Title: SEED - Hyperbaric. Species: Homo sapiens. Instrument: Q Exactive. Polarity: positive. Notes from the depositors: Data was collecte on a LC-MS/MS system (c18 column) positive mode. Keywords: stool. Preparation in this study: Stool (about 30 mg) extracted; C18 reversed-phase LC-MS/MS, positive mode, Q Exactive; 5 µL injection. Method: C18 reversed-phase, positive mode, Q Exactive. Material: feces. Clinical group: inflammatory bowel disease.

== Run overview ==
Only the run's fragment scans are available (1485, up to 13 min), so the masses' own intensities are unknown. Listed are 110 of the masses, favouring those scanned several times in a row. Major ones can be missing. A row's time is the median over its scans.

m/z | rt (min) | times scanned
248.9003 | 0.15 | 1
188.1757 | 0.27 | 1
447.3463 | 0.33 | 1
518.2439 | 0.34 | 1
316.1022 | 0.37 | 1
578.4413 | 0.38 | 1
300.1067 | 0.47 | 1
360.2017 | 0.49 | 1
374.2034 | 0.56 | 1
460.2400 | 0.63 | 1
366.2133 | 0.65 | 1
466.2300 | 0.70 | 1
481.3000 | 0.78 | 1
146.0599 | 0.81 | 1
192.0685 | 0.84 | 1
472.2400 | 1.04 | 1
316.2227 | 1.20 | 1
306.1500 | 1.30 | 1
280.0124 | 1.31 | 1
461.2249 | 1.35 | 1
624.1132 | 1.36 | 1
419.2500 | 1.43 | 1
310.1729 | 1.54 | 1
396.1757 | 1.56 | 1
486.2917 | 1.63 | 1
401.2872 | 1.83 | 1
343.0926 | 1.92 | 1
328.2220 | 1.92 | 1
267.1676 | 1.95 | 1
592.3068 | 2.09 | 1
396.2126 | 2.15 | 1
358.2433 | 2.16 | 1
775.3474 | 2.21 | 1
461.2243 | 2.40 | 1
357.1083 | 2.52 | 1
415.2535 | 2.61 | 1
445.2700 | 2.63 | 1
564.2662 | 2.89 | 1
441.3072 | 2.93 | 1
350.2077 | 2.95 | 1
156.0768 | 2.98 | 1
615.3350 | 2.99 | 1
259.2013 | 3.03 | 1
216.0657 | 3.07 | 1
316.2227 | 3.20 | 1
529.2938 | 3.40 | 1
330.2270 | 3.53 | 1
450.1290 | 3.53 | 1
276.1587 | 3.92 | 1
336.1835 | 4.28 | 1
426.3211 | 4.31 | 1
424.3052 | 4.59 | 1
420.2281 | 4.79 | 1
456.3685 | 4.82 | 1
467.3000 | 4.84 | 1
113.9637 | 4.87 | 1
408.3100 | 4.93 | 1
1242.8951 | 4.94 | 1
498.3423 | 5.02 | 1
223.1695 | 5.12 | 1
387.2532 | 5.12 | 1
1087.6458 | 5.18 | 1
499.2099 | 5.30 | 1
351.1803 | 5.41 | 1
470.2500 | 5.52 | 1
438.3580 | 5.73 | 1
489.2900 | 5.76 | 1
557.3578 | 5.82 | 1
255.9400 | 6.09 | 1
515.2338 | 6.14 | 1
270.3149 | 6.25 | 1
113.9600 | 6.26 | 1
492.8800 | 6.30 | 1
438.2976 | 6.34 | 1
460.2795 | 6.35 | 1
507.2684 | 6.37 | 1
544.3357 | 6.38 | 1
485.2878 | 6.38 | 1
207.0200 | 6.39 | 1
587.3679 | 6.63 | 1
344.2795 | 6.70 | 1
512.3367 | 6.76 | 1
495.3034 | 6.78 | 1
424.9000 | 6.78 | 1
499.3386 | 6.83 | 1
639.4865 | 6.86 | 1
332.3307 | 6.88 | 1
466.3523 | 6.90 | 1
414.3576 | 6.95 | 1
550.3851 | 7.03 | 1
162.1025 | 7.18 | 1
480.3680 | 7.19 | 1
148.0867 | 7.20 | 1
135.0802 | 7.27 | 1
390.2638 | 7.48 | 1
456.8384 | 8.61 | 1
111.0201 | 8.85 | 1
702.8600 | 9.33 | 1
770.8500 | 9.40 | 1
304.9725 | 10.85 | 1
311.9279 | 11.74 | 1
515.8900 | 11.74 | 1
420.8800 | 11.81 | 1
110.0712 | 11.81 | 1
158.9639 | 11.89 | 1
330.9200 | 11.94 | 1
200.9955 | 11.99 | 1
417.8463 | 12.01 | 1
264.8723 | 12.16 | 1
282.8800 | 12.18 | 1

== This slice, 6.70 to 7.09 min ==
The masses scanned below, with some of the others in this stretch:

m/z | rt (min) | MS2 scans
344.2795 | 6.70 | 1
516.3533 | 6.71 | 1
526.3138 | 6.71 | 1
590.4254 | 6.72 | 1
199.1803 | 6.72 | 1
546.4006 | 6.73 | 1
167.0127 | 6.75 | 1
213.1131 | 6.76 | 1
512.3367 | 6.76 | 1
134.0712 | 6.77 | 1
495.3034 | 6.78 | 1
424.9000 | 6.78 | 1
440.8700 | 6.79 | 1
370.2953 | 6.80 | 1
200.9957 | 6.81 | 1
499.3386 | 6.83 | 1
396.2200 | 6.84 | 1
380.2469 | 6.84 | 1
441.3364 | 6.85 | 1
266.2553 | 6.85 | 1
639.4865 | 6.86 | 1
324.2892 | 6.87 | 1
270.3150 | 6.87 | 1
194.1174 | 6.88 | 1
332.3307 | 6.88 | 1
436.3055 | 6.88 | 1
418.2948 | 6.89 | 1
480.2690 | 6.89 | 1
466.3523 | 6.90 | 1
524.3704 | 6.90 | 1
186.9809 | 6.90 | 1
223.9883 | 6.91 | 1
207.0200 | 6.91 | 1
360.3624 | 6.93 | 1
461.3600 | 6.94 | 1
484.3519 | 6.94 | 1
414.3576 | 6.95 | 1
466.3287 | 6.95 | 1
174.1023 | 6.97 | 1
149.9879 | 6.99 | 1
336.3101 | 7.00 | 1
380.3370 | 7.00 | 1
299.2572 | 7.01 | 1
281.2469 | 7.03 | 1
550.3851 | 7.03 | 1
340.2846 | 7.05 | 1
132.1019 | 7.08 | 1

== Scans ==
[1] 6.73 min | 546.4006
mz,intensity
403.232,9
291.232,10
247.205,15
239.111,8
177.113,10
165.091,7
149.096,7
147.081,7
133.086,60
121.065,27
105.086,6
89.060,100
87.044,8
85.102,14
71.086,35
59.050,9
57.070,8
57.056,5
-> Ion C29H56NO8+, likely [M+NH4]+ of C29H52O8; structure open. Class: Phenol ethers.
Assigned peaks: 57.070: C4H9+ | 59.050: C3H7O+ | 71.086: C5H11+ | 85.102: C6H13+ | 87.044: C4H7O2+ | 121.065: C8H9O+ | 147.081: C10H11O+ | 149.096: C10H13O+ | 165.091: C10H13O2+ | 247.205: C17H27O+ | 291.232: C19H31O2+ | 403.232: C20H35O8+
Ranked candidates for C29H52O8 [M+NH4]+: CCCCCCCCCc1ccc(OCCOCCOCCOCCOCCOCCOCCO)cc1: 0.49 | CCCCCCC(C)(C)c1ccc(OCCOCCOCCOCCOCCOCCOCCO)cc1: 0.06 | CCC(C)CCC(CC)c1ccc(OCCOCCOCCOCCOCCOCCOCCO)cc1: 0.05 | CC(C)CCCCCCc1ccc(OCCOCCOCCOCCOCCOCCOCCO)cc1: 0.03 | something else: 0.37

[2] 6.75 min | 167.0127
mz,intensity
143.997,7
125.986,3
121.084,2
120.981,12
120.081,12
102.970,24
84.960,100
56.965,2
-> Probably not a sample metabolite as such: calcium adduct ion, CaC5H7N2O2+.

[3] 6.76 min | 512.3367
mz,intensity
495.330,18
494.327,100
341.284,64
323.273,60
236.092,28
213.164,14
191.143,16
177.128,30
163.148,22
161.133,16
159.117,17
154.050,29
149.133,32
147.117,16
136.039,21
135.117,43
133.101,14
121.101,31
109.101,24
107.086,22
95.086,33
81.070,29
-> The ion is C31H46NO5+.
Assigned peaks: 81.070: C6H9+ | 95.086: C7H11+ | 107.086: C8H11+ | 109.101: C8H13+ | 121.101: C9H13+ | 133.101: C10H13+ | 135.117: C10H15+ | 136.039: C7H6NO2+ | 147.117: C11H15+ | 149.133: C11H17+ | 154.050: C7H8NO3+ | 159.117: C12H15+ | 161.133: C12H17+ | 163.148: C12H19+ | 177.128: C12H17O+ | 191.143: C13H19O+ | 213.164: C16H21+ | 236.092: C12H14NO4+ | 323.273: C24H35+ | 341.284: C24H37O+ | 494.327: C31H44NO4+ (loss of H2O)

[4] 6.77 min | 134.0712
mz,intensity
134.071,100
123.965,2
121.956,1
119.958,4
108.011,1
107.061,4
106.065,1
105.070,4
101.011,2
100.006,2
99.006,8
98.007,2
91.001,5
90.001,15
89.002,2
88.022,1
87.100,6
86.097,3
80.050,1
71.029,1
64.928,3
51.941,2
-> Tentative composition C7H8N3+. Possibly formed in the source.

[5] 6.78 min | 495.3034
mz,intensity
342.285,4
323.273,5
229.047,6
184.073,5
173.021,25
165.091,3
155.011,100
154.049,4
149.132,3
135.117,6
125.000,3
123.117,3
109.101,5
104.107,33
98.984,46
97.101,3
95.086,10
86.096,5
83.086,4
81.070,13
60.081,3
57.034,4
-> Small ions: 135.117 C10H15+, 104.107 C5H14NO+, 95.086 C7H11+, 81.070 C6H9+.

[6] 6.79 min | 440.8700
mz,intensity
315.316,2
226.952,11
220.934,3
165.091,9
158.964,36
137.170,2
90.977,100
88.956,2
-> Likely inorganic or metal-containing ion.

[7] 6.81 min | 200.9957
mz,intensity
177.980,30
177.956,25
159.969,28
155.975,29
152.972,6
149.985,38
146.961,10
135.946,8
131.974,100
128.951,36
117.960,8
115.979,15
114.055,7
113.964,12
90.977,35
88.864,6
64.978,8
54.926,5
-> Likely inorganic or metal-containing ion.

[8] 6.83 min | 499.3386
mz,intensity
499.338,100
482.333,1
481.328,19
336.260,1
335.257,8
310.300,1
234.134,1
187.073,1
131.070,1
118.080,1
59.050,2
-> Ion C29H48NaO5+, likely [M+Na]+ of C29H48O5; structure open.
Assigned peaks: 59.050: C3H7O+ | 131.070: C6H11O3+ | 187.073: C10H12NaO2+ | 481.328: C29H46NaO4+ (loss of H2O) | 499.338: C29H48NaO5+ precursor
Ranked candidates for C29H48O5 [M+Na]+: CC1=C(C)C(=O)C(CCC(C)(O)CCCC(C)CCCC(C)CCCC(C)C(=O)O)=C(C)C1=O: 0.21 | Cc1c(C)c2c(c(C)c1O)CCC(C)(CCCC(C)CCCC(C)(O)CCCC(C)C(=O)O)O2 (in silico): 0.09 | something else: 0.70

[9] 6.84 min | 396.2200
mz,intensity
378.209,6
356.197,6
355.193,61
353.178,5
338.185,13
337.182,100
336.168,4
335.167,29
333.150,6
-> Precursor ion composition C21H34NO4S+; no structure assigned.
Assigned peaks: 333.150: C19H25O3S+ | 335.167: C19H27O3S+ (loss of C2H7NO) | 337.182: C19H29O3S+ (loss of C2H5NO) | 353.178: C19H29O4S+ (loss of C2H5N) | 355.193: C19H31O4S+ (loss of C2H3N) | 378.209: C21H32NO3S+ (loss of H2O)

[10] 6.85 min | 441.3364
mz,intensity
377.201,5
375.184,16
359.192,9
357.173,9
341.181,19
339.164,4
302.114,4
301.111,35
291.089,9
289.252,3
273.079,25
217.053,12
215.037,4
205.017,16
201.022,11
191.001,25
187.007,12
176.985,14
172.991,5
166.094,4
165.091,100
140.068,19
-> Tentative composition C29H45O3+. Some main peaks are unassigned, so the spectrum may be mixed.

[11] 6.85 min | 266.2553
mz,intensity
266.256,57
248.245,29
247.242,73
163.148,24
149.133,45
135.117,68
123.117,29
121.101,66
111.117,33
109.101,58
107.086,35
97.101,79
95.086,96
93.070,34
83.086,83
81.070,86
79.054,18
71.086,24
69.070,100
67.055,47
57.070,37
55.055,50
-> Probably FA 18:1, C18H34O2, as [M+H-H2O]+. The selected precursor is its M+1 isotope peak.

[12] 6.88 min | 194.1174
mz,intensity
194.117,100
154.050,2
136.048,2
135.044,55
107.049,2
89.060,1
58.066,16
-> [M]+ of C11H16NO2; best candidate, uncertain: (4-carboxyphenyl)methyl-trimethylazanium, C[N+](C)(C)Cc1ccc(C(=O)O)cc1.
Assigned peaks: 58.066: C3H8N+ | 107.049: C7H7O+ (loss of C4H9NO) | 135.044: C8H7O2+ (loss of C3H9N) | 194.117: C11H16NO2+ precursor
Ranked candidates for C11H16NO2 [M]+: (4-carboxyphenyl)methyl-trimethylazanium, C[N+](C)(C)Cc1ccc(C(=O)O)cc1: 0.58 | (3-carboxyphenyl)methyl-trimethylazanium, C[N+](C)(C)Cc1cccc(C(=O)O)c1: 0.06 | something else: 0.36

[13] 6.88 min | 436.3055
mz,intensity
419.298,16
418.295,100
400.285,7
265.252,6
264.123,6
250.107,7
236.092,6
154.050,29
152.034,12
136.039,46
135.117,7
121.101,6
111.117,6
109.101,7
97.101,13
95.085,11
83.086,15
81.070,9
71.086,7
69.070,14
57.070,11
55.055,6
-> The ion is C25H42NO5+.
Assigned peaks: 55.055: C4H7+ | 57.070: C4H9+ | 69.070: C5H9+ | 71.086: C5H11+ | 81.070: C6H9+ | 83.086: C6H11+ | 95.085: C7H11+ | 97.101: C7H13+ | 109.101: C8H13+ | 111.117: C8H15+ | 121.101: C9H13+ | 135.117: C10H15+ | 136.039: C7H6NO2+ | 152.034: C7H6NO3+ | 154.050: C7H8NO3+ | 236.092: C12H14NO4+ | 250.107: C13H16NO4+ | 264.123: C14H18NO4+ | 265.252: C18H33O+ | 400.285: C25H38NO3+ (loss of 2 H2O) | 418.295: C25H40NO4+ (loss of H2O)

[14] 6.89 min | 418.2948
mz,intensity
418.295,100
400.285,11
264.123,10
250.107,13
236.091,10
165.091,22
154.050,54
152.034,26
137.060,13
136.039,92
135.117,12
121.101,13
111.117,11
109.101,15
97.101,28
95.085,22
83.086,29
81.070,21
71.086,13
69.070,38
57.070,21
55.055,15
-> The ion is C25H40NO4+.
Assigned peaks: 55.055: C4H7+ | 57.070: C4H9+ | 69.070: C5H9+ | 71.086: C5H11+ | 81.070: C6H9+ | 83.086: C6H11+ | 95.085: C7H11+ | 97.101: C7H13+ | 109.101: C8H13+ | 111.117: C8H15+ | 121.101: C9H13+ | 135.117: C10H15+ | 136.039: C7H6NO2+ | 137.060: C8H9O2+ | 152.034: C7H6NO3+ | 154.050: C7H8NO3+ | 165.091: C10H13O2+ | 236.091: C12H14NO4+ | 250.107: C13H16NO4+ | 264.123: C14H18NO4+ | 400.285: C25H38NO3+ (loss of H2O) | 418.295: C25H40NO4+ precursor

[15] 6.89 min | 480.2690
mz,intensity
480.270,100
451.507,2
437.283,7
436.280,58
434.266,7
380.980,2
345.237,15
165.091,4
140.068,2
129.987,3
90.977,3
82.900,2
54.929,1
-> Formula candidates: C24H38N3O7+ 0.29. Mass differences fit CO2 to 436.280.

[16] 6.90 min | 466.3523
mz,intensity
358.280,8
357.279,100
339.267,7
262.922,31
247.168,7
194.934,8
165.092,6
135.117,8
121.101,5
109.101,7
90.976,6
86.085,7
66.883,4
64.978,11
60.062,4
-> Ion C27H48NO5+, likely [M+NH4]+ of C27H44O5; structure open.
Assigned peaks: 109.101: C8H13+ | 121.101: C9H13+ | 135.117: C10H15+ | 165.092: C10H13O2+ | 247.168: C16H23O2+ | 339.267: C24H35O+ | 357.279: C24H37O2+
Ranked candidates for C27H44O5 [M+NH4]+: CCC(=O)OC1CCC2(C)C(C1)CC(O)C1C2CCC2(C)C(C(C)CCC(=O)O)CCC12 (in silico): 0.07 | CCC(=O)OC1CCC2(C)C(CCC3C2CC(O)C2(C)C(C(C)CCC(=O)O)CCC32)C1 (in silico): 0.03 | something else: 0.90

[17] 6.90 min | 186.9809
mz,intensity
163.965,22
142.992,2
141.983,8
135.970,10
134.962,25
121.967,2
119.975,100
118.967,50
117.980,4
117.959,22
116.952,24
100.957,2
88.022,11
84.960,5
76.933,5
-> Likely inorganic or metal-containing ion.

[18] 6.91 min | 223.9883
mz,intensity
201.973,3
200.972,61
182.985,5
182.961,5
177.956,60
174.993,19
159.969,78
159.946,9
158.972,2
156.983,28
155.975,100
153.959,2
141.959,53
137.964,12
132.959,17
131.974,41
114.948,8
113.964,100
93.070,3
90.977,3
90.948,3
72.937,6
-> Likely inorganic or metal-containing ion.

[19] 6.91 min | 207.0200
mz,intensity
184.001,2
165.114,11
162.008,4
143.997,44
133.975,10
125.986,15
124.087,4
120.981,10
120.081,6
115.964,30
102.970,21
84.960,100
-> Probably not a sample metabolite as such: calcium adduct ion, CaC8H9NO3+.

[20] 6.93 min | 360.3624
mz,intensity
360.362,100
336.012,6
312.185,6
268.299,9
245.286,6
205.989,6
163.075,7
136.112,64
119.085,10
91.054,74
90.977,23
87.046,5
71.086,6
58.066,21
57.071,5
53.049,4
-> The ion is C25H46N+.
Assigned peaks: 57.071: C4H9+ | 58.066: C3H8N+ | 71.086: C5H11+ | 91.054: C7H7+ | 119.085: C9H11+ | 136.112: C9H14N+ | 268.299: C18H38N+ (loss of C7H8) | 360.362: C25H46N+ precursor

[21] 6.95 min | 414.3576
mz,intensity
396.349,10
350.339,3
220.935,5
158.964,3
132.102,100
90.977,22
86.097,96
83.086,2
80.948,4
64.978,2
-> The ion is C24H48NO4+. Class: Carboxylic acids and derivatives.
Assigned peaks: 86.097: C5H12N+ | 132.102: C6H14NO2+ | 396.349: C24H46NO3+ (loss of H2O)

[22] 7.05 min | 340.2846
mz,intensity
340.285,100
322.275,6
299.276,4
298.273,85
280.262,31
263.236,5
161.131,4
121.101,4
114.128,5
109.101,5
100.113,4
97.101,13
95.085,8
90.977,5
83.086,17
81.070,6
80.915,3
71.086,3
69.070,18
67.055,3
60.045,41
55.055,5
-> Ion C20H38NO3+, likely [M+H]+ of C20H37NO3; structure open.
Assigned peaks: 55.055: C4H7+ | 60.045: C2H6NO+ | 67.055: C5H7+ | 69.070: C5H9+ | 71.086: C5H11+ | 81.070: C6H9+ | 83.086: C6H11+ | 95.085: C7H11+ | 97.101: C7H13+ | 100.113: C6H14N+ | 109.101: C8H13+ | 114.128: C7H16N+ | 121.101: C9H13+ | 263.236: C18H31O+ (loss of C2H7NO2) | 280.262: C18H34NO+ (loss of C2H4O2) | 298.273: C18H36NO2+ (loss of C2H2O) | 322.275: C20H36NO2+ (loss of H2O) | 340.285: C20H38NO3+ precursor

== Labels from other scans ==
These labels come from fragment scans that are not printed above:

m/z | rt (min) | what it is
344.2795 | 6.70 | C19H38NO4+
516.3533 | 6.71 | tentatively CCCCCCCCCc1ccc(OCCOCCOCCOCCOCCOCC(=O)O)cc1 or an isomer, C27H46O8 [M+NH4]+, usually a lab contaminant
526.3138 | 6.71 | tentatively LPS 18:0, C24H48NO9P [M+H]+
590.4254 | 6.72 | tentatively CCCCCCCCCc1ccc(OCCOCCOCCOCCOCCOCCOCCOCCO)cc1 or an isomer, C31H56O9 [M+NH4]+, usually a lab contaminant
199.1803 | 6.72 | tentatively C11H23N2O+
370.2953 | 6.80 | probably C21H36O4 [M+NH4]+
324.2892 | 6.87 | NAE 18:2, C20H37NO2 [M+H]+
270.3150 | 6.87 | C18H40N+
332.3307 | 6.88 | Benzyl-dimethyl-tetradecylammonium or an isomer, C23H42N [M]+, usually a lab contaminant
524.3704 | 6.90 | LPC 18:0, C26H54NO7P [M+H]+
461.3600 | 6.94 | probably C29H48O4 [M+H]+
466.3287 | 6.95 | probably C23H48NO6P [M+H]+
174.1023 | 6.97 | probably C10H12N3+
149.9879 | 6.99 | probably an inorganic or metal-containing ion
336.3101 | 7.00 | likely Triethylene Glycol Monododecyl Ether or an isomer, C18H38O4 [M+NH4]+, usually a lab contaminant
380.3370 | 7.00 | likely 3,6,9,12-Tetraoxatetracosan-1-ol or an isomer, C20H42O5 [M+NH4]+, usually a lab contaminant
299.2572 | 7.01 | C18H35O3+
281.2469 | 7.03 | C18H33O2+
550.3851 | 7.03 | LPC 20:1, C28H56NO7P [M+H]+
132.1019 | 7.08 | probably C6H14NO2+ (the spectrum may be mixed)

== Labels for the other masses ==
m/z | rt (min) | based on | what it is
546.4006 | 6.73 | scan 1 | probably C29H52O8 [M+NH4]+
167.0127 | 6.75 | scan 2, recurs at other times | probably a calcium adduct ion (perhaps background, or a peak's tail)
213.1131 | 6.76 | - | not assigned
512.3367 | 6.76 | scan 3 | C31H46NO5+
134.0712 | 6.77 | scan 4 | tentatively C7H8N3+
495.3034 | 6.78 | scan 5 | not assigned
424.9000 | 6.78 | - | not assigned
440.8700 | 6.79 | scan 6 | probably an inorganic or metal-containing ion
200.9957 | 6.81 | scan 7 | probably an inorganic or metal-containing ion
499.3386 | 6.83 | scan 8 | probably C29H48O5 [M+Na]+
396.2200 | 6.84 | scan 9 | C21H34NO4S+
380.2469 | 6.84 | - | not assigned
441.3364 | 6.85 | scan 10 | tentatively C29H45O3+ (the spectrum may be mixed)
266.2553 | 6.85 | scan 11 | perhaps an isotope peak of C18H33O+
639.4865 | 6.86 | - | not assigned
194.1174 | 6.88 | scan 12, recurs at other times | tentatively (4-carboxyphenyl)methyl-trimethylazanium, C11H16NO2 [M]+, usually a lab contaminant (perhaps background, or a peak's tail)
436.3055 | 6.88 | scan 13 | C25H42NO5+
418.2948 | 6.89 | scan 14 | C25H40NO4+
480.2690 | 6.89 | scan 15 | not assigned
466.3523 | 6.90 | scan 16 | probably C27H44O5 [M+NH4]+
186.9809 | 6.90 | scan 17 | probably an inorganic or metal-containing ion
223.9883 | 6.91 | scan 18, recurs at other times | probably an inorganic or metal-containing ion (perhaps background, or a peak's tail)
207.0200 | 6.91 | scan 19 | probably a calcium adduct ion
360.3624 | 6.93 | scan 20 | C25H46N+
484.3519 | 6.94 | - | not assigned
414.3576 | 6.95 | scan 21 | C24H48NO4+
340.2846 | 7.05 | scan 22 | probably C20H37NO3 [M+H]+